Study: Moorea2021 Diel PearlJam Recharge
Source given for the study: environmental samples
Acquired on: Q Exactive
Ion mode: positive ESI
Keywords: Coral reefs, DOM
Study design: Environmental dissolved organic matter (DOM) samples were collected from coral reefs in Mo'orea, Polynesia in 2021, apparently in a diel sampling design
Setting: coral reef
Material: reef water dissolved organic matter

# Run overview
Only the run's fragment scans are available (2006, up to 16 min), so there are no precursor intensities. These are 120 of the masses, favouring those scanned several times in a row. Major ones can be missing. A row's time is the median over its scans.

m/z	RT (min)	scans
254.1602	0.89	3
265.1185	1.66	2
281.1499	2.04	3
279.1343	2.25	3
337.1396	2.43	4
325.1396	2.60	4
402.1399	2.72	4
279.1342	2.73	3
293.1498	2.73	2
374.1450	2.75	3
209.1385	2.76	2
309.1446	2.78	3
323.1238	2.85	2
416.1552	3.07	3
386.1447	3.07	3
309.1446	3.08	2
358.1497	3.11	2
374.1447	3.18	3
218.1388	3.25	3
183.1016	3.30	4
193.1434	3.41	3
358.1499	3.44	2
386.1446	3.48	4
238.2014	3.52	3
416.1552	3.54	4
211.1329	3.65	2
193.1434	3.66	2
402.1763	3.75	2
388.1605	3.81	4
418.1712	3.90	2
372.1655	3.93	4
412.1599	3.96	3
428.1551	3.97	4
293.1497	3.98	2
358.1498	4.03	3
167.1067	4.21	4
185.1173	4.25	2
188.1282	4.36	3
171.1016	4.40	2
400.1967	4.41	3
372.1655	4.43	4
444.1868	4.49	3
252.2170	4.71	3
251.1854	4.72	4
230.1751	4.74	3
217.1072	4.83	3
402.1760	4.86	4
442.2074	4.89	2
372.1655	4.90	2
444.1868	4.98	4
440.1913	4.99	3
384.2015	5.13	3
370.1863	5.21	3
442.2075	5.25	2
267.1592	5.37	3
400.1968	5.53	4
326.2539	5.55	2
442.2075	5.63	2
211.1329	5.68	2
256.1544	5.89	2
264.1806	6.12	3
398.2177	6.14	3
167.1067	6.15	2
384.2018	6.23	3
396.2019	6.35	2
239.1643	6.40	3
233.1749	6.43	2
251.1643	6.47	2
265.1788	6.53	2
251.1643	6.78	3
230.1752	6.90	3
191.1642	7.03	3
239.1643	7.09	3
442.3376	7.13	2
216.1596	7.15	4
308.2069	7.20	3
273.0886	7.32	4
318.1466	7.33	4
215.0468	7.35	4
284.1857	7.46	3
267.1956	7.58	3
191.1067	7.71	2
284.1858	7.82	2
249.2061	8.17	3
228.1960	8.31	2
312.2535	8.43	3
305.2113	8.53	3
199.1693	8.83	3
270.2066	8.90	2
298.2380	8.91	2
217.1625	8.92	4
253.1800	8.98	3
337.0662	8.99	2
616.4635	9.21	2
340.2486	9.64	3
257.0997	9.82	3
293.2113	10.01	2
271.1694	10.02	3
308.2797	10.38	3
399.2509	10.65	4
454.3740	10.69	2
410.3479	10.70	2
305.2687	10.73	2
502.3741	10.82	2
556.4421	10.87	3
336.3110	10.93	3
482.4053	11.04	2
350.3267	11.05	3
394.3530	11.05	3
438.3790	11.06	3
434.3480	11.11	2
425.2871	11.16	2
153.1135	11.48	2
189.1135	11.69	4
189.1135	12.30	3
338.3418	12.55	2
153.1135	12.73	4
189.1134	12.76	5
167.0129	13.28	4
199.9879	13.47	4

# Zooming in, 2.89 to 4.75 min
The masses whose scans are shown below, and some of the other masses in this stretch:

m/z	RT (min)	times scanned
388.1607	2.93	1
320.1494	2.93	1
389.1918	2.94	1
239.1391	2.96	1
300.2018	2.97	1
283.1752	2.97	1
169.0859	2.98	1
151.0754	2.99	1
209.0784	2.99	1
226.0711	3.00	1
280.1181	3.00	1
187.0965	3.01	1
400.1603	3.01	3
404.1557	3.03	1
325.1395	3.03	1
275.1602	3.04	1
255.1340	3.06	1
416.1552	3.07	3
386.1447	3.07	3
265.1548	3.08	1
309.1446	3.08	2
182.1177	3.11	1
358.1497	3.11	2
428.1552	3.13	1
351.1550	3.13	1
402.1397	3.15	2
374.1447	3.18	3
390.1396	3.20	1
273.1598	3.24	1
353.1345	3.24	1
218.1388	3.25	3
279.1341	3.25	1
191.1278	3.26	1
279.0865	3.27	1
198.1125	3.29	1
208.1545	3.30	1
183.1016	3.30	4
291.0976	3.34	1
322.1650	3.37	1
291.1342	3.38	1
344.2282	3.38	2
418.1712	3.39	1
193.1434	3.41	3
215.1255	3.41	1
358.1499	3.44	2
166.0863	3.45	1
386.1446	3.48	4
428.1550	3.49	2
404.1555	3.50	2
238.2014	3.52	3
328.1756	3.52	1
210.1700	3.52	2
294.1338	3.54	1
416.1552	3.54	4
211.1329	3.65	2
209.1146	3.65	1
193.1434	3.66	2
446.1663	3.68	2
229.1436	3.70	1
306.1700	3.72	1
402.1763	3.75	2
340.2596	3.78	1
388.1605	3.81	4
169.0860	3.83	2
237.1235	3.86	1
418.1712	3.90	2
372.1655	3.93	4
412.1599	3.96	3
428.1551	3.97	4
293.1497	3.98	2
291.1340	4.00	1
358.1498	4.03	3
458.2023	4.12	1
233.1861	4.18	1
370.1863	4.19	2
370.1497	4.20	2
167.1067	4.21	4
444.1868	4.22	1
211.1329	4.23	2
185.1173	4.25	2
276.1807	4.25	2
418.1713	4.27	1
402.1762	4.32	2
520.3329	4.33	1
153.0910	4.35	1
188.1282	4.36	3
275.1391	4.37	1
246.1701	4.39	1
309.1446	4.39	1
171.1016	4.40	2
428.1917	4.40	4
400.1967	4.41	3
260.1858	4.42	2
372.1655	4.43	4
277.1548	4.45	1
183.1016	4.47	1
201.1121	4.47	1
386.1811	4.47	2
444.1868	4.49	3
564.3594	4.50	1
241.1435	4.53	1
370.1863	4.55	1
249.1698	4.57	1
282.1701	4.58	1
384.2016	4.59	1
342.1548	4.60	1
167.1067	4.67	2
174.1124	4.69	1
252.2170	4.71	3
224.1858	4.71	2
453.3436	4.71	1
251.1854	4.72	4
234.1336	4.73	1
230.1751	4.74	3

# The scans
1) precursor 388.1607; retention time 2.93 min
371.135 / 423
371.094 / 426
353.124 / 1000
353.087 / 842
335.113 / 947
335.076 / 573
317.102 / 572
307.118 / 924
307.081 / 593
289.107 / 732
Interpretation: C17H26NO9+; most likely C17H22O9 as [M+NH4]+. No structure assigned.
Fragment ions:
289.107: C16H17O5+
307.081: C15H15O7+
307.118: C16H19O6+
317.102: C17H17O6+
335.113: C17H19O7+ (loss of 2 H2O + NH3)
353.124: C17H21O8+ (loss of H2O + NH3)
371.135: C17H23O9+ (loss of NH3)

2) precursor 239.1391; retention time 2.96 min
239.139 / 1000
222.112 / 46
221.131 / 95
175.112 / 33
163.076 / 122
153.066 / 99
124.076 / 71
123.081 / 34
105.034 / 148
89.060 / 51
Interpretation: The ion is C12H19N2O3+.
Fragment ions:
105.034: C7H5O+
123.081: C8H11O+
124.076: C7H10NO+
153.066: C7H9N2O2+ (loss of C5H10O)
163.076: C10H11O2+ (loss of C2H8N2O)
222.112: C12H16NO3+ (loss of NH3)
239.139: C12H19N2O3+ precursor

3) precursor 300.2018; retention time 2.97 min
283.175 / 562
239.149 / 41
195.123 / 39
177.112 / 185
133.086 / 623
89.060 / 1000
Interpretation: Hexaethylene glycol, OCCOCCOCCOCCOCCOCCO; C12H26O7, [M+NH4]+. No standard was run. Class: Organooxygen compounds.
Structure candidates for C12H26O7 [M+NH4]+, most likely first:
Hexaethylene glycol, OCCOCCOCCOCCOCCOCCO 0.95
other 0.05
Fragment ions:
89.060: C4H9O2+ (*CCOCCO)
133.086: C6H13O3+ (*CCOCCOCCO)
239.149: C10H23O6+ (*OCCOCCOCCOCCOCCO)
283.175: C12H27O7+ (loss of NH3)

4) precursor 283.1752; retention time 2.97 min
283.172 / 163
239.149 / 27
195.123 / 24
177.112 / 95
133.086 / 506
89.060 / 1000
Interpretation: Elutes with scan 3, and together they fit one molecule, C12H26O7, as [M+NH4]+ there and [M+H]+ here. Putatively Hexaethylene glycol (C12H26O7, [M+H]+): OCCOCCOCCOCCOCCOCCO. Class: Organooxygen compounds.
Fragment ions:
89.060: C4H9O2+ (*CCOCCO)
133.086: C6H13O3+ (*CCOCCOCCO)
177.112: C8H17O4+ (*CCOCCOCCOCCO)
195.123: C8H19O5+ (*OCCOCCOCCOCCO)
239.149: C10H23O6+ (loss of C2H4O)
283.172: C12H27O7+ precursor

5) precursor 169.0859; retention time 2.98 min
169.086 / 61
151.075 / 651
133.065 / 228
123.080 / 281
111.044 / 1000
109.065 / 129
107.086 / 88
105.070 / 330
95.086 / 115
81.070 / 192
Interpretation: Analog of Terrein (CC=CC1=CC(=O)C(O)C1O); mass difference +14.0157, +CH2. Likely C9H12O3, observed as [M+H]+. Treat the relationship as a lead only.
Fragment ions:
81.070: C6H9+ (loss of C3H4O3)
95.086: C7H11+ (loss of C2H2O3)
105.070: C8H9+ (loss of CH2O2 + H2O)
107.086: C8H11+ (loss of CH2O3)
109.065: C7H9O+ (loss of C2H4O2)
111.044: C6H7O2+ (loss of C3H6O)
123.080: C8H11O+ (loss of CH2O2)
133.065: C9H9O+ (loss of 2 H2O)
151.075: C9H11O2+ (loss of H2O)
169.086: C9H13O3+ precursor

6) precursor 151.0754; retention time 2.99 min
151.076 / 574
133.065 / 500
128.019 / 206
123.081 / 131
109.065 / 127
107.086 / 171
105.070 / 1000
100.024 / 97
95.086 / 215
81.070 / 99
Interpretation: Appears at about the same time as scan 5, and the two masses fit one molecule, C9H12O3, as [M+H]+ there and [M+H-H2O]+ here. That would make the ion C9H11O2+.
Fragment ions:
81.070: C6H9+ (loss of C3H2O2)
95.086: C7H11+ (loss of C2O2)
105.070: C8H9+ (loss of CH2O2)
107.086: C8H11+ (loss of CO2)
109.065: C7H9O+ (loss of C2H2O)
123.081: C8H11O+ (loss of CO)
133.065: C9H9O+ (loss of H2O)
151.076: C9H11O2+ precursor

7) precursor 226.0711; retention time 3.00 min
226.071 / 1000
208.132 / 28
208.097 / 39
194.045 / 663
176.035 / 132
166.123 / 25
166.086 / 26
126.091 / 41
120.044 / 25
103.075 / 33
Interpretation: C10H12NO5+; most likely C10H11NO5 as [M+H]+. No structure assigned.
Fragment ions:
126.091: C7H12NO+ (loss of C3O4)
176.035: C9H6NO3+
194.045: C9H8NO4+ (loss of CH4O)
226.071: C10H12NO5+ precursor

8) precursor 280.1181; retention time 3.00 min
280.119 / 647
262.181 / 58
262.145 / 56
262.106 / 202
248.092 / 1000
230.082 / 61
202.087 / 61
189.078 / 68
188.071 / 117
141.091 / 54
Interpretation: The ion is C14H18NO5+.
Fragment ions:
141.091: C8H13O2+
188.071: C11H10NO2+ (loss of C3H8O3)
202.087: C12H12NO2+ (loss of C2H6O3)
230.082: C13H12NO3+
248.092: C13H14NO4+ (loss of CH4O)
280.119: C14H18NO5+ precursor

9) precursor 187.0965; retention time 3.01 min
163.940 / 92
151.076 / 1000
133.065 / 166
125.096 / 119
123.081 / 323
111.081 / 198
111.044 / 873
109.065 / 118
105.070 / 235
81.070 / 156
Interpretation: C9H15O4+; most likely C9H14O4 as [M+H]+. No structure assigned.
Fragment ions:
81.070: C6H9+
105.070: C8H9+
109.065: C7H9O+ (loss of C2H6O3)
111.044: C6H7O2+ (loss of C3H8O2)
111.081: C7H11O+ (loss of C2H4O3)
123.081: C8H11O+ (loss of CH2O2 + H2O)
125.096: C8H13O+ (loss of CH2O3)
133.065: C9H9O+ (loss of 3 H2O)
151.076: C9H11O2+ (loss of 2 H2O)

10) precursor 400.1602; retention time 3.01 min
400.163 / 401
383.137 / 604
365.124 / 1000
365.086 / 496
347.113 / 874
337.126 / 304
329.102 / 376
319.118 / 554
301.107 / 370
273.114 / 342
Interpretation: C18H26NO9+; most likely C18H22O9 as [M+NH4]+. No structure assigned.
Fragment ions:
301.107: C17H17O5+
319.118: C17H19O6+
329.102: C18H17O6+
347.113: C18H19O7+ (loss of 2 H2O + NH3)
365.124: C18H21O8+ (loss of H2O + NH3)
400.163: C18H26NO9+ precursor

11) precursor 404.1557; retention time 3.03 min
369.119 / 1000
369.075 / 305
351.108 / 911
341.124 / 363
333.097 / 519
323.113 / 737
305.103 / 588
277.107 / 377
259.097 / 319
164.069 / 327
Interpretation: C17H26NO10+; most likely C17H22O10 as [M+NH4]+. No structure assigned.
Fragment ions:
259.097: C15H15O4+
277.107: C15H17O5+
305.103: C16H17O6+
323.113: C16H19O7+
333.097: C17H17O7+
341.124: C16H21O8+ (loss of CH5NO2)
351.108: C17H19O8+ (loss of 2 H2O + NH3)
369.119: C17H21O9+ (loss of H2O + NH3)

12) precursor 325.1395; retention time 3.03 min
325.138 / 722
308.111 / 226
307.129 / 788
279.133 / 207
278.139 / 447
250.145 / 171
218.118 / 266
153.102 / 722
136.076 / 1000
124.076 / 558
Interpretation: The ion is C15H21N2O6+.
Fragment ions:
124.076: C7H10NO+
136.076: C8H10NO+
153.102: C8H13N2O+
218.118: C13H16NO2+
250.145: C14H20NO3+ (loss of CHNO3)
279.133: C14H19N2O4+ (loss of CH2O2)
307.129: C15H19N2O5+ (loss of H2O)
325.138: C15H21N2O6+ precursor

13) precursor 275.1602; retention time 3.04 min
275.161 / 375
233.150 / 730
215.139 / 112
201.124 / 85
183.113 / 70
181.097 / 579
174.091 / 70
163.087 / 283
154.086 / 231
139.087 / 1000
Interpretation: The ion is C12H23N2O5+.
Fragment ions:
139.087: C7H11N2O+
154.086: C8H12NO2+
163.087: C9H11N2O+
174.091: C11H12NO+
181.097: C9H13N2O2+
183.113: C9H15N2O2+ (loss of C3H8O3)
201.124: C9H17N2O3+ (loss of C3H6O2)
215.139: C10H19N2O3+ (loss of C2H4O2)
233.150: C10H21N2O4+ (loss of C2H2O)
275.161: C12H23N2O5+ precursor

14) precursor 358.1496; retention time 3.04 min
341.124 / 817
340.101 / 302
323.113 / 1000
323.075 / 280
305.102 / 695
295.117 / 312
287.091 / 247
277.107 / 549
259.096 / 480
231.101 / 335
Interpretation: The ion is C16H24NO8+.
Fragment ions:
231.101: C14H15O3+
259.096: C15H15O4+
277.107: C15H17O5+
295.117: C15H19O6+ (loss of CH5NO2)
305.102: C16H17O6+ (loss of 2 H2O + NH3)
323.113: C16H19O7+ (loss of H2O + NH3)
341.124: C16H21O8+ (loss of NH3)

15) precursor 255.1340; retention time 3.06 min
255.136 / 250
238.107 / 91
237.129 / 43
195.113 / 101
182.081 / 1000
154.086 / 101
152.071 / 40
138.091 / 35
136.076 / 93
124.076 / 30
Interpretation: The ion is C12H19N2O4+.
Fragment ions:
136.076: C8H10NO+
154.086: C8H12NO2+
182.081: C9H12NO3+ (loss of C3H7NO)
195.113: C10H15N2O2+ (loss of C2H4O2)
238.107: C12H16NO4+ (loss of NH3)
255.136: C12H19N2O4+ precursor

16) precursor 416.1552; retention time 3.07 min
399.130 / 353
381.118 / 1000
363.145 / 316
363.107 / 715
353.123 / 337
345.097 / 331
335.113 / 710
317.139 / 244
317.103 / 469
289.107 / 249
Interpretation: C18H26NO10+; most likely C18H22O10 as [M+NH4]+. No structure assigned.
Fragment ions:
289.107: C16H17O5+
317.103: C17H17O6+
335.113: C17H19O7+
345.097: C18H17O7+
353.123: C17H21O8+ (loss of CH5NO2)
363.107: C18H19O8+ (loss of 2 H2O + NH3)
381.118: C18H21O9+ (loss of H2O + NH3)

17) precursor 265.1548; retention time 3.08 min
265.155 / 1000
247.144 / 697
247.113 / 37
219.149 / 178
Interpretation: The ion is C14H21N2O3+.
Structure candidates for C14H20N2O3 [M+H]+, most likely first:
CC(C)C(NC(=O)CNCc1ccccc1)C(=O)O 0.05
Phenylalanylvaline, CC(C)C(NC(=O)C(N)Cc1ccccc1)C(=O)O 0.04
Valylphenylalanine, CC(C)C(N)C(=O)NC(Cc1ccccc1)C(=O)O 0.04
other 0.87
Fragment ions:
219.149: C13H19N2O+ (loss of CH2O2)
247.144: C14H19N2O2+ (loss of H2O)
265.155: C14H21N2O3+ precursor

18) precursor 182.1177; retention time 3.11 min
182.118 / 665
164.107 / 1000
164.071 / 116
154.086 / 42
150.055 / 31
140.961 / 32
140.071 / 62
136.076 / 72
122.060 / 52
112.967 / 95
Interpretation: C10H16NO2+; most likely C10H15NO2 as [M+H]+. No structure assigned.
Fragment ions:
122.060: C7H8NO+ (loss of C3H8O)
136.076: C8H10NO+ (loss of C2H6O)
140.071: C7H10NO2+ (loss of C3H6)
154.086: C8H12NO2+ (loss of C2H4)
164.107: C10H14NO+ (loss of H2O)
182.118: C10H16NO2+ precursor

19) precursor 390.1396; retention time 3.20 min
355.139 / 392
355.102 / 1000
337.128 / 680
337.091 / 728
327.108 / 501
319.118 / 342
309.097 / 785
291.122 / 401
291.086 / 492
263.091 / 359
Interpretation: C16H24NO10+; most likely C16H20O10 as [M+NH4]+. No structure assigned.
Fragment ions:
263.091: C14H15O5+
291.086: C15H15O6+
309.097: C15H17O7+
327.108: C15H19O8+ (loss of CH5NO2)
337.091: C16H17O8+ (loss of 2 H2O + NH3)
355.102: C16H19O9+ (loss of H2O + NH3)

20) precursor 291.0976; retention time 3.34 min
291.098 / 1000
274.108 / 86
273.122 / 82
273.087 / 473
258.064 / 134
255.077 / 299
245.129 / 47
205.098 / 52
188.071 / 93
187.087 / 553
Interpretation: C14H15N2O5+; most likely C14H14N2O5 as [M+H]+. No structure assigned.
Fragment ions:
187.087: C11H11N2O+
188.071: C11H10NO2+
205.098: C11H13N2O2+ (loss of C3H2O3)
255.077: C14H11N2O3+ (loss of 2 H2O)
258.064: C13H10N2O4+•
273.087: C14H13N2O4+ (loss of H2O)
291.098: C14H15N2O5+ precursor

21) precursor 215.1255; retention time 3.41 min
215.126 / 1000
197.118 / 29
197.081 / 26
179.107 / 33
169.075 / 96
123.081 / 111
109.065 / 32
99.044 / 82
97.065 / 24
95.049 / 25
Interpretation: C9H20NaO4+; most likely C9H20O4 as [M+Na]+. No structure assigned. Class: Organooxygen compounds. This ion alone may not settle the call.
Fragment ions:
95.049: C6H7O+
97.065: C6H9O+
99.044: C5H7O2+
109.065: C7H9O+
123.081: C8H11O+
215.126: C9H20NaO4+ precursor

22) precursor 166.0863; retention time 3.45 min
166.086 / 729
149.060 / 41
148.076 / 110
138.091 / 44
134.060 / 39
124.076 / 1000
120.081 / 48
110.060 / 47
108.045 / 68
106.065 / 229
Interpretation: The ion is C9H12NO2+.
Fragment ions:
106.065: C7H8N+ (loss of C2H4O2)
108.045: C6H6NO+ (loss of C3H6O)
110.060: C6H8NO+ (loss of C3H4O)
120.081: C8H10N+ (loss of CH2O2)
124.076: C7H10NO+ (loss of C2H2O)
138.091: C8H12NO+ (loss of CO)
148.076: C9H10NO+ (loss of H2O)
149.060: C9H9O2+ (loss of NH3)
166.086: C9H12NO2+ precursor

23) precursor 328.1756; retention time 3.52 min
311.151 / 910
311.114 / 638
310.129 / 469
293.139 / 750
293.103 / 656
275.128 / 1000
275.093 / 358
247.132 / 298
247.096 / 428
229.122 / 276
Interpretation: The ion is C16H26NO6+.
Fragment ions:
229.122: C15H17O2+
247.096: C14H15O4+
247.132: C15H19O3+
275.128: C16H19O4+ (loss of 2 H2O + NH3)
293.139: C16H21O5+ (loss of H2O + NH3)

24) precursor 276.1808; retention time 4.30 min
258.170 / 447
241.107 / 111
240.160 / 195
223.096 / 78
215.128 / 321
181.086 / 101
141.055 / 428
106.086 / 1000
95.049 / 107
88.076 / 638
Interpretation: C13H26NO5+; most likely C13H25NO5 as [M+H]+. No structure assigned.
Fragment ions:
88.076: C4H10NO+
95.049: C6H7O+
106.086: C4H12NO2+
141.055: C7H9O3+
181.086: C10H13O3+
215.128: C11H19O4+ (loss of C2H7NO)
240.160: C13H22NO3+ (loss of 2 H2O)
258.170: C13H24NO4+ (loss of H2O)

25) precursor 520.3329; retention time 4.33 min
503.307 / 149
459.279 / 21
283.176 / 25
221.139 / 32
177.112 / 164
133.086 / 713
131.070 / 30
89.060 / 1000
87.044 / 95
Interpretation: Level 2: undecaethylene glycol | C22H46O12 | [M+NH4]+ | OCCOCCOCCOCCOCCOCCOCCOCCOCCOCCOCCO. Class: Organic oxygen compounds > Organooxygen compounds.
Fragment ions:
87.044: C4H7O2+
89.060: C4H9O2+ (*CCOCCO)
131.070: C6H11O3+
133.086: C6H13O3+ (*CCOCCOCCO)
177.112: C8H17O4+ (*CCOCCOCCOCCO)
221.139: C10H21O5+ (*CCOCCOCCOCCOCCO)
503.307: C22H47O12+ (loss of NH3)

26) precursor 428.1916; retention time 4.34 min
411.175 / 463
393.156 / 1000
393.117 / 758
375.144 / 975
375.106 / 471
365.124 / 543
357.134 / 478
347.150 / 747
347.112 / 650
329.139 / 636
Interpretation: C20H30NO9+; most likely C20H26O9 as [M+NH4]+. No structure assigned.
Fragment ions:
329.139: C19H21O5+
347.112: C18H19O7+
347.150: C19H23O6+
357.134: C20H21O6+
365.124: C18H21O8+
375.144: C20H23O7+ (loss of 2 H2O + NH3)
393.156: C20H25O8+ (loss of H2O + NH3)

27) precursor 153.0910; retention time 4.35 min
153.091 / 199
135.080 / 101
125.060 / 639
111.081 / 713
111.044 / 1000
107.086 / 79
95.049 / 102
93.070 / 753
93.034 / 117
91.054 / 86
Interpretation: The ion is C9H13O2+.
Fragment ions:
91.054: C7H7+ (loss of C2H6O2)
93.034: C6H5O+ (loss of C3H8O)
93.070: C7H9+ (loss of C2H4O2)
95.049: C6H7O+ (loss of C3H6O)
107.086: C8H11+ (loss of CH2O2)
111.044: C6H7O2+ (loss of C3H6)
111.081: C7H11O+ (loss of C2H2O)
125.060: C7H9O2+ (loss of C2H4)
135.080: C9H11O+ (loss of H2O)
153.091: C9H13O2+ precursor

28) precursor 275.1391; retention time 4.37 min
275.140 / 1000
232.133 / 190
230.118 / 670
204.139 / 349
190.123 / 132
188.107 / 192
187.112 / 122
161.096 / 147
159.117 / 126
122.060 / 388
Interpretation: The ion is C15H19N2O3+.
Fragment ions:
122.060: C7H8NO+
159.117: C12H15+
161.096: C11H13O+
187.112: C13H15O+ (loss of C2H4N2O2)
188.107: C12H14NO+ (loss of C3H5NO2)
190.123: C12H16NO+ (loss of C3H3NO2)
204.139: C13H18NO+ (loss of C2HNO2)
230.118: C14H16NO2+ (loss of CH3NO)
232.133: C14H18NO2+ (loss of HNCO)
275.140: C15H19N2O3+ precursor

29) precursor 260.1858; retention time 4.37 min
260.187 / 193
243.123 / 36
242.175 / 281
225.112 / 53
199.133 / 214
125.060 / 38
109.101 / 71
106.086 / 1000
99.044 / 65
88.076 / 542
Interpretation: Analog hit: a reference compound | O=C(CCCCCCCCCO)N(CCO)CCO | [M+H]+ | delta -16.0313 | -CH4. That gives C13H25NO4 ([M+H]+). The formula is firmer than the structure.
Fragment ions:
88.076: C4H10NO+
106.086: C4H12NO2+
199.133: C11H19O3+ (loss of C2H7NO)
242.175: C13H24NO3+ (loss of H2O)
260.187: C13H26NO4+ precursor

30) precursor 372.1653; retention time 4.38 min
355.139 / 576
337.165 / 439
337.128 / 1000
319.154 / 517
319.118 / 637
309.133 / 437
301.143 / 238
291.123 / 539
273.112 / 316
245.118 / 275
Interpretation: C17H26NO8+; most likely C17H22O8 as [M+NH4]+. No structure assigned.
Fragment ions:
245.118: C15H17O3+
273.112: C16H17O4+
291.123: C16H19O5+
309.133: C16H21O6+ (loss of CH5NO2)
319.118: C17H19O6+ (loss of 2 H2O + NH3)
337.128: C17H21O7+ (loss of H2O + NH3)
355.139: C17H23O8+ (loss of NH3)

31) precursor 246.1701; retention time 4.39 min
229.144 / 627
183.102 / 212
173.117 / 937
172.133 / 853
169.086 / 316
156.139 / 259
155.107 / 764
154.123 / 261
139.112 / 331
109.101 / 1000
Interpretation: The ion is C12H24NO4+.
Fragment ions:
109.101: C8H13+
139.112: C9H15O+
154.123: C9H16NO+ (loss of C3H8O3)
155.107: C9H15O2+ (loss of C3H9NO2)
156.139: C9H18NO+ (loss of C3H6O3)
169.086: C9H13O3+
172.133: C9H18NO2+ (loss of C3H6O2)
173.117: C9H17O3+ (loss of C3H7NO)
183.102: C10H15O3+
229.144: C12H21O4+ (loss of NH3)

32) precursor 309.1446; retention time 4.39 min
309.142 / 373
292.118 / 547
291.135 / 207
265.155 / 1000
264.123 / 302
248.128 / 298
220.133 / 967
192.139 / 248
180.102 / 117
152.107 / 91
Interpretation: The ion is C15H21N2O5+.
Fragment ions:
152.107: C9H14NO+
180.102: C10H14NO2+
192.139: C12H18NO+
220.133: C13H18NO2+ (loss of C2H3NO3)
248.128: C14H18NO3+ (loss of CH3NO2)
264.123: C14H18NO4+ (loss of CH3NO)
265.155: C14H21N2O3+ (loss of CO2)
292.118: C15H18NO5+ (loss of NH3)
309.142: C15H21N2O5+ precursor

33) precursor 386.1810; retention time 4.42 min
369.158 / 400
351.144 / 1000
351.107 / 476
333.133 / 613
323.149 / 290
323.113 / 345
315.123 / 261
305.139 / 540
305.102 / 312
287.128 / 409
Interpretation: C18H28NO8+; most likely C18H24O8 as [M+NH4]+. No structure assigned.
Fragment ions:
287.128: C17H19O4+
305.102: C16H17O6+
305.139: C17H21O5+
315.123: C18H19O5+
323.113: C16H19O7+
323.149: C17H23O6+ (loss of CH5NO2)
333.133: C18H21O6+ (loss of 2 H2O + NH3)
351.144: C18H23O7+ (loss of H2O + NH3)

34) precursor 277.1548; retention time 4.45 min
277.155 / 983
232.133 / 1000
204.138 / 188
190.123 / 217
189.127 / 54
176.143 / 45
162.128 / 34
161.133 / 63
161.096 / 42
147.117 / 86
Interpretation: C15H21N2O3+; most likely C15H20N2O3 as [M+H]+. No structure assigned.
Fragment ions:
147.117: C11H15+
161.096: C11H13O+
161.133: C12H17+
176.143: C12H18N+
189.127: C13H17O+ (loss of C2H4N2O2)
190.123: C12H16NO+ (loss of C3H5NO2)
204.138: C13H18NO+ (loss of C2H3NO2)
232.133: C14H18NO2+ (loss of CH3NO)
277.155: C15H21N2O3+ precursor

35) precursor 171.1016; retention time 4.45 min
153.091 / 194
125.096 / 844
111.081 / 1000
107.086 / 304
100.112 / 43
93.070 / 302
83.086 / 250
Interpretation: Level 3: related to the [M+H]+ ion of 3-phenyllactic acid, O=C(O)C(O)Cc1ccccc1, with +H4 (+4.0313 Da). Formula C9H14O3, [M+H]+. Most simply four more hydrogens, position undetermined. The link is tentative.
Fragment ions:
83.086: C6H11+ (loss of C3H4O3)
93.070: C7H9+ (loss of C2H6O3)
107.086: C8H11+ (loss of CH2O2 + H2O)
111.081: C7H11O+ (loss of C2H4O2)
125.096: C8H13O+ (loss of CH2O2)
153.091: C9H13O2+ (loss of H2O)

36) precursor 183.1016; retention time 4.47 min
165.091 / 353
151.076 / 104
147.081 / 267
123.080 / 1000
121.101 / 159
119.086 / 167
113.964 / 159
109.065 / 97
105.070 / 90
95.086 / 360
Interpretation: C10H15O3+; most likely C10H14O3 as [M+H]+. No structure assigned.
Fragment ions:
95.086: C7H11+ (loss of C3H4O3)
105.070: C8H9+ (loss of C2H6O3)
109.065: C7H9O+ (loss of C3H6O2)
119.086: C9H11+ (loss of CH2O2 + H2O)
121.101: C9H13+ (loss of CH2O3)
123.080: C8H11O+ (loss of C2H4O2)
147.081: C10H11O+ (loss of 2 H2O)
151.076: C9H11O2+ (loss of CH4O)
165.091: C10H13O2+ (loss of H2O)

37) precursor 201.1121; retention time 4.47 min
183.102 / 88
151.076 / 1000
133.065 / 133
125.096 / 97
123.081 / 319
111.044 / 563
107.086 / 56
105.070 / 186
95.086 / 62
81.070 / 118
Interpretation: The ion is C10H17O4+. Possibly formed in the source.
Fragment ions:
81.070: C6H9+
95.086: C7H11+
105.070: C8H9+
107.086: C8H11+ (loss of C2H6O4)
111.044: C6H7O2+ (loss of C4H10O2)
123.081: C8H11O+ (loss of C2H6O3)
125.096: C8H13O+ (loss of C2H4O3)
133.065: C9H9O+
151.076: C9H11O2+
183.102: C10H15O3+ (loss of H2O)

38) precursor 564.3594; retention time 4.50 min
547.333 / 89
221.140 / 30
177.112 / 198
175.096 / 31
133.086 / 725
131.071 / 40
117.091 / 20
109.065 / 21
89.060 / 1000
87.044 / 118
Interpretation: [M+NH4]+, C24H50O13, OCCOCCOCCOCCOCCOCCOCCOCCOCCOCCOCCOCCO, dodecaethylene glycol [level 2]. (Organic oxygen compounds > Organooxygen compounds).
Fragment ions:
87.044: C4H7O2+
89.060: C4H9O2+ (*CCOCCO)
117.091: C6H13O2+
131.071: C6H11O3+
133.086: C6H13O3+ (*CCOCCOCCO)
175.096: C8H15O4+
177.112: C8H17O4+ (*CCOCCOCCOCCO)
221.140: C10H21O5+ (*CCOCCOCCOCCOCCO)
547.333: C24H51O13+ (loss of NH3)

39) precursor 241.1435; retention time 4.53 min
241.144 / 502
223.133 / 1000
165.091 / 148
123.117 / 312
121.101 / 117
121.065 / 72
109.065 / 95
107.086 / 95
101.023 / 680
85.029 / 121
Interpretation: C13H21O4+; most likely C13H20O4 as [M+H]+. No structure assigned.
Fragment ions:
85.029: C4H5O2+
101.023: C4H5O3+
107.086: C8H11+
109.065: C7H9O+
121.065: C8H9O+
121.101: C9H13+
123.117: C9H15+
165.091: C10H13O2+ (loss of C3H8O2)
223.133: C13H19O3+ (loss of H2O)
241.144: C13H21O4+ precursor

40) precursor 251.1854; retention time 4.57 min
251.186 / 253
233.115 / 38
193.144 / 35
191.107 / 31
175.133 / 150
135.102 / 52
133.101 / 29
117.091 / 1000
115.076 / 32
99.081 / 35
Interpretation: C12H27O5+; most likely C12H26O5 as [M+H]+. No structure assigned. Class: Organooxygen compounds.
Fragment ions:
117.091: C6H13O2+
135.102: C6H15O3+
175.133: C9H19O3+ (loss of C3H8O2)
251.186: C12H27O5+ precursor

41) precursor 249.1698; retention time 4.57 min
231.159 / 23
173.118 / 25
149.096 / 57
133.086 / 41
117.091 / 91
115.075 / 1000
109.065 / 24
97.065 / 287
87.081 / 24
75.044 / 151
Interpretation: C12H25O5+; most likely C12H24O5 as [M+H]+. No structure assigned.
Fragment ions:
75.044: C3H7O2+
97.065: C6H9O+
115.075: C6H11O2+
117.091: C6H13O2+
133.086: C6H13O3+
149.096: C10H13O+

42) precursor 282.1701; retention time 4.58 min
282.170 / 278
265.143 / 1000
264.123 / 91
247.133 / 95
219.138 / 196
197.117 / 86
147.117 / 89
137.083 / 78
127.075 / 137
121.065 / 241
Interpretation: The ion is C15H24NO4+.
Fragment ions:
121.065: C8H9O+
127.075: C7H11O2+
147.117: C11H15+
197.117: C11H17O3+ (loss of C4H7NO)
219.138: C14H19O2+ (loss of CH5NO2)
247.133: C15H19O3+ (loss of H2O + NH3)
265.143: C15H21O4+ (loss of NH3)
282.170: C15H24NO4+ precursor

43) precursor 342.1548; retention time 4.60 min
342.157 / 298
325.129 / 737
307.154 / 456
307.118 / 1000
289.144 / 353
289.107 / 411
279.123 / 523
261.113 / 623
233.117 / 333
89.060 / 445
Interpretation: The ion is C16H24NO7+.
Fragment ions:
89.060: C4H9O2+
233.117: C14H17O3+
261.113: C15H17O4+
279.123: C15H19O5+ (loss of CH5NO2)
289.107: C16H17O5+ (loss of 2 H2O + NH3)
307.118: C16H19O6+ (loss of H2O + NH3)
325.129: C16H21O7+ (loss of NH3)
342.157: C16H24NO7+ precursor

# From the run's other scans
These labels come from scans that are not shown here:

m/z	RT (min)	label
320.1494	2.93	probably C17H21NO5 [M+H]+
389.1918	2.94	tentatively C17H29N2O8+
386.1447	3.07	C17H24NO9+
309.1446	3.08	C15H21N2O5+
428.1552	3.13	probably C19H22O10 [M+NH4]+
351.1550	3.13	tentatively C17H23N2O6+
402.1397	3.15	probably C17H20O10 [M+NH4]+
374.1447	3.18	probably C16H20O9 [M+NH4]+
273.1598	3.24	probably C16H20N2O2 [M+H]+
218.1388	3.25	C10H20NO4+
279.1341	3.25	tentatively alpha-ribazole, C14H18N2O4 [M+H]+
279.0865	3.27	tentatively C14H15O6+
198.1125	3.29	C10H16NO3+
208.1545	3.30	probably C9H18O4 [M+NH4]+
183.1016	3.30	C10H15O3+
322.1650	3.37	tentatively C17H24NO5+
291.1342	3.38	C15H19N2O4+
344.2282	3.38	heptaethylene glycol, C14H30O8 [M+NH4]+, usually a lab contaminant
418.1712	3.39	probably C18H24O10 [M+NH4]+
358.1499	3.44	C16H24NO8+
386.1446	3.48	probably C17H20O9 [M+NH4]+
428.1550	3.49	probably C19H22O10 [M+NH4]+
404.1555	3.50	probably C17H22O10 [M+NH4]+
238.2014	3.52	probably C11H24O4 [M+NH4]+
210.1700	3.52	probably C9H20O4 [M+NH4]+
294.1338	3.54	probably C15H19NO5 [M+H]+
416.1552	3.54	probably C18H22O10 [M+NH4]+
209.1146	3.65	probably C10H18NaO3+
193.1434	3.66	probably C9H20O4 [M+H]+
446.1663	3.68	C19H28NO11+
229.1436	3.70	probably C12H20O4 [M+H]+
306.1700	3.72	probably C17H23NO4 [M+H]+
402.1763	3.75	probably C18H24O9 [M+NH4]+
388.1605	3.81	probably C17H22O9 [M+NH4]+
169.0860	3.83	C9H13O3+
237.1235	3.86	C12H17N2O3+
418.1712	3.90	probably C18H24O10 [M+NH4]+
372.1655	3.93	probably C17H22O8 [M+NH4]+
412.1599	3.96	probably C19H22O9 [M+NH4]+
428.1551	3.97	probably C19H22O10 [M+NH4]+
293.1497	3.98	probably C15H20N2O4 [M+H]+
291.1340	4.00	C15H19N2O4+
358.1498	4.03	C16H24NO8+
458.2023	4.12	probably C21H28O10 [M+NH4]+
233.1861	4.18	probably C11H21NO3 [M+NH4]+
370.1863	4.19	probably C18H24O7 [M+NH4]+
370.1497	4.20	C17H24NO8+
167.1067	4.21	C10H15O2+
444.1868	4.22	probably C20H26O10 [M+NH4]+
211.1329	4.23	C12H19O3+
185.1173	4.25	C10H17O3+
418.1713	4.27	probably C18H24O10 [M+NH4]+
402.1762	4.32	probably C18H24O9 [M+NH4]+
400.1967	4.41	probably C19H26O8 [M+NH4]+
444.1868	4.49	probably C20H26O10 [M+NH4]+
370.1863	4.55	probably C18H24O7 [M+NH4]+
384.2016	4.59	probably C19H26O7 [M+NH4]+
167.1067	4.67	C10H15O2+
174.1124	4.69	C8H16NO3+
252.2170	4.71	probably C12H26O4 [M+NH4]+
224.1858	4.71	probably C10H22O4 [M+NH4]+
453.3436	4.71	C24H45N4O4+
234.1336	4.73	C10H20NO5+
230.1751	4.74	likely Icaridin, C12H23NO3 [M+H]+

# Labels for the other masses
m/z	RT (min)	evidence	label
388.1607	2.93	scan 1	probably C17H22O9 [M+NH4]+
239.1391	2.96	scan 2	C12H19N2O3+
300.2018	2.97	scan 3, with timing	probably [M+NH4]+ of the molecule that gives 283.1752 (putatively Hexaethylene glycol), usually a lab contaminant
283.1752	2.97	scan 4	putatively Hexaethylene glycol, C12H26O7 [M+H]+, usually a lab contaminant
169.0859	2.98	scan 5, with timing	probably [M+H-H2O]+ of the molecule that gives 187.0965 (C9H14O4)
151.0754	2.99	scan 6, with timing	probably [M+H-2H2O]+ of the molecule that gives 187.0965 (C9H14O4)
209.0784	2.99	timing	probably [M+Na]+ of the molecule that gives 187.0965 (C9H14O4)
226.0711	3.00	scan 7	probably C10H11NO5 [M+H]+
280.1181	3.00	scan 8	C14H18NO5+
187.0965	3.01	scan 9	probably C9H14O4 [M+H]+
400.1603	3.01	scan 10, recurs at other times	probably C18H22O9 [M+NH4]+ (perhaps background, or a peak's tail)
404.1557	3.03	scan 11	probably C17H22O10 [M+NH4]+
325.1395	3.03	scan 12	C15H21N2O6+
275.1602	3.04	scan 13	C12H23N2O5+
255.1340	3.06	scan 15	C12H19N2O4+
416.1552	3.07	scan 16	probably C18H22O10 [M+NH4]+
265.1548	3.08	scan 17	C14H21N2O3+
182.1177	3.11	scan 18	probably C10H15NO2 [M+H]+
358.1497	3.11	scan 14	C16H24NO8+
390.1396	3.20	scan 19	probably C16H20O10 [M+NH4]+
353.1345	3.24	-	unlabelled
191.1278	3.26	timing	probably [M+H]+ of the molecule that gives 208.1545 (C9H18O4)
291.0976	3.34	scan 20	probably C14H14N2O5 [M+H]+
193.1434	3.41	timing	probably [M+H]+ of the molecule that gives 215.1255 (C9H20O4)
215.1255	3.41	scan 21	probably C9H20O4 [M+Na]+
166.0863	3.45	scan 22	C9H12NO2+
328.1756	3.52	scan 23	C16H26NO6+
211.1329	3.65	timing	probably [M+H-H2O]+ of the molecule that gives 229.1436 (C12H20O4)
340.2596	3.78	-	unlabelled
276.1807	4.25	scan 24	probably C13H25NO5 [M+H]+
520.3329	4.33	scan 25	putatively undecaethylene glycol, C22H46O12 [M+NH4]+, usually a lab contaminant
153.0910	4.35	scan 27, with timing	probably [M+H-H2O]+ of the molecule that gives 171.1016 (C9H14O3)
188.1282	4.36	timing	probably [M+NH4]+ of the molecule that gives 171.1016 (C9H14O3)
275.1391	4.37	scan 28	C15H19N2O3+
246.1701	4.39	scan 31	C12H24NO4+
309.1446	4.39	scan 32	C15H21N2O5+
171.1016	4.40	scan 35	probably C9H14O3 [M+H]+
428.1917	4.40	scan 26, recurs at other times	probably C20H26O9 [M+NH4]+ (perhaps background, or a peak's tail)
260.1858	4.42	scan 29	probably C13H25NO4 [M+H]+
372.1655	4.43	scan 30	probably C17H22O8 [M+NH4]+
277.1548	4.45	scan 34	probably C15H20N2O3 [M+H]+
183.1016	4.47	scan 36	probably C10H14O3 [M+H]+
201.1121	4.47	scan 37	C10H17O4+
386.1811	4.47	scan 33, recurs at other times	probably C18H24O8 [M+NH4]+ (perhaps background, or a peak's tail)
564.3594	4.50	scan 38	putatively dodecaethylene glycol, C24H50O13 [M+NH4]+, usually a lab contaminant
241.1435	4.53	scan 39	probably C13H20O4 [M+H]+
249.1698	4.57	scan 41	probably C12H24O5 [M+H]+
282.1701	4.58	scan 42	C15H24NO4+
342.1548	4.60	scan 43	C16H24NO7+
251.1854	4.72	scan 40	probably C12H26O5 [M+H]+

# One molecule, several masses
- At 2.97 min, 2 masses probably come from one molecule, putatively Hexaethylene glycol (C12H26O7), usually a lab contaminant: 283.1752 [M+H]+ and 300.2018 [M+NH4]+.
- At 3.01 min, 4 masses probably come from one molecule, C9H14O4: 187.0965 [M+H]+, 209.0784 [M+Na]+, 169.0859 [M+H-H2O]+ and 151.0754 [M+H-2H2O]+.
- At 3.30 min, 2 masses probably come from one molecule, C9H18O4: 208.1545 [M+NH4]+ and 191.1278 [M+H]+.
- At 3.41 min, 2 masses probably come from one molecule, C9H20O4: 215.1255 [M+Na]+ and 193.1434 [M+H]+.
- At 3.70 min, 2 masses probably come from one molecule, C12H20O4: 229.1436 [M+H]+ and 211.1329 [M+H-H2O]+.
- At 4.40 min, 3 masses probably come from one molecule, C9H14O3: 171.1016 [M+H]+, 188.1282 [M+NH4]+ and 153.0910 [M+H-H2O]+.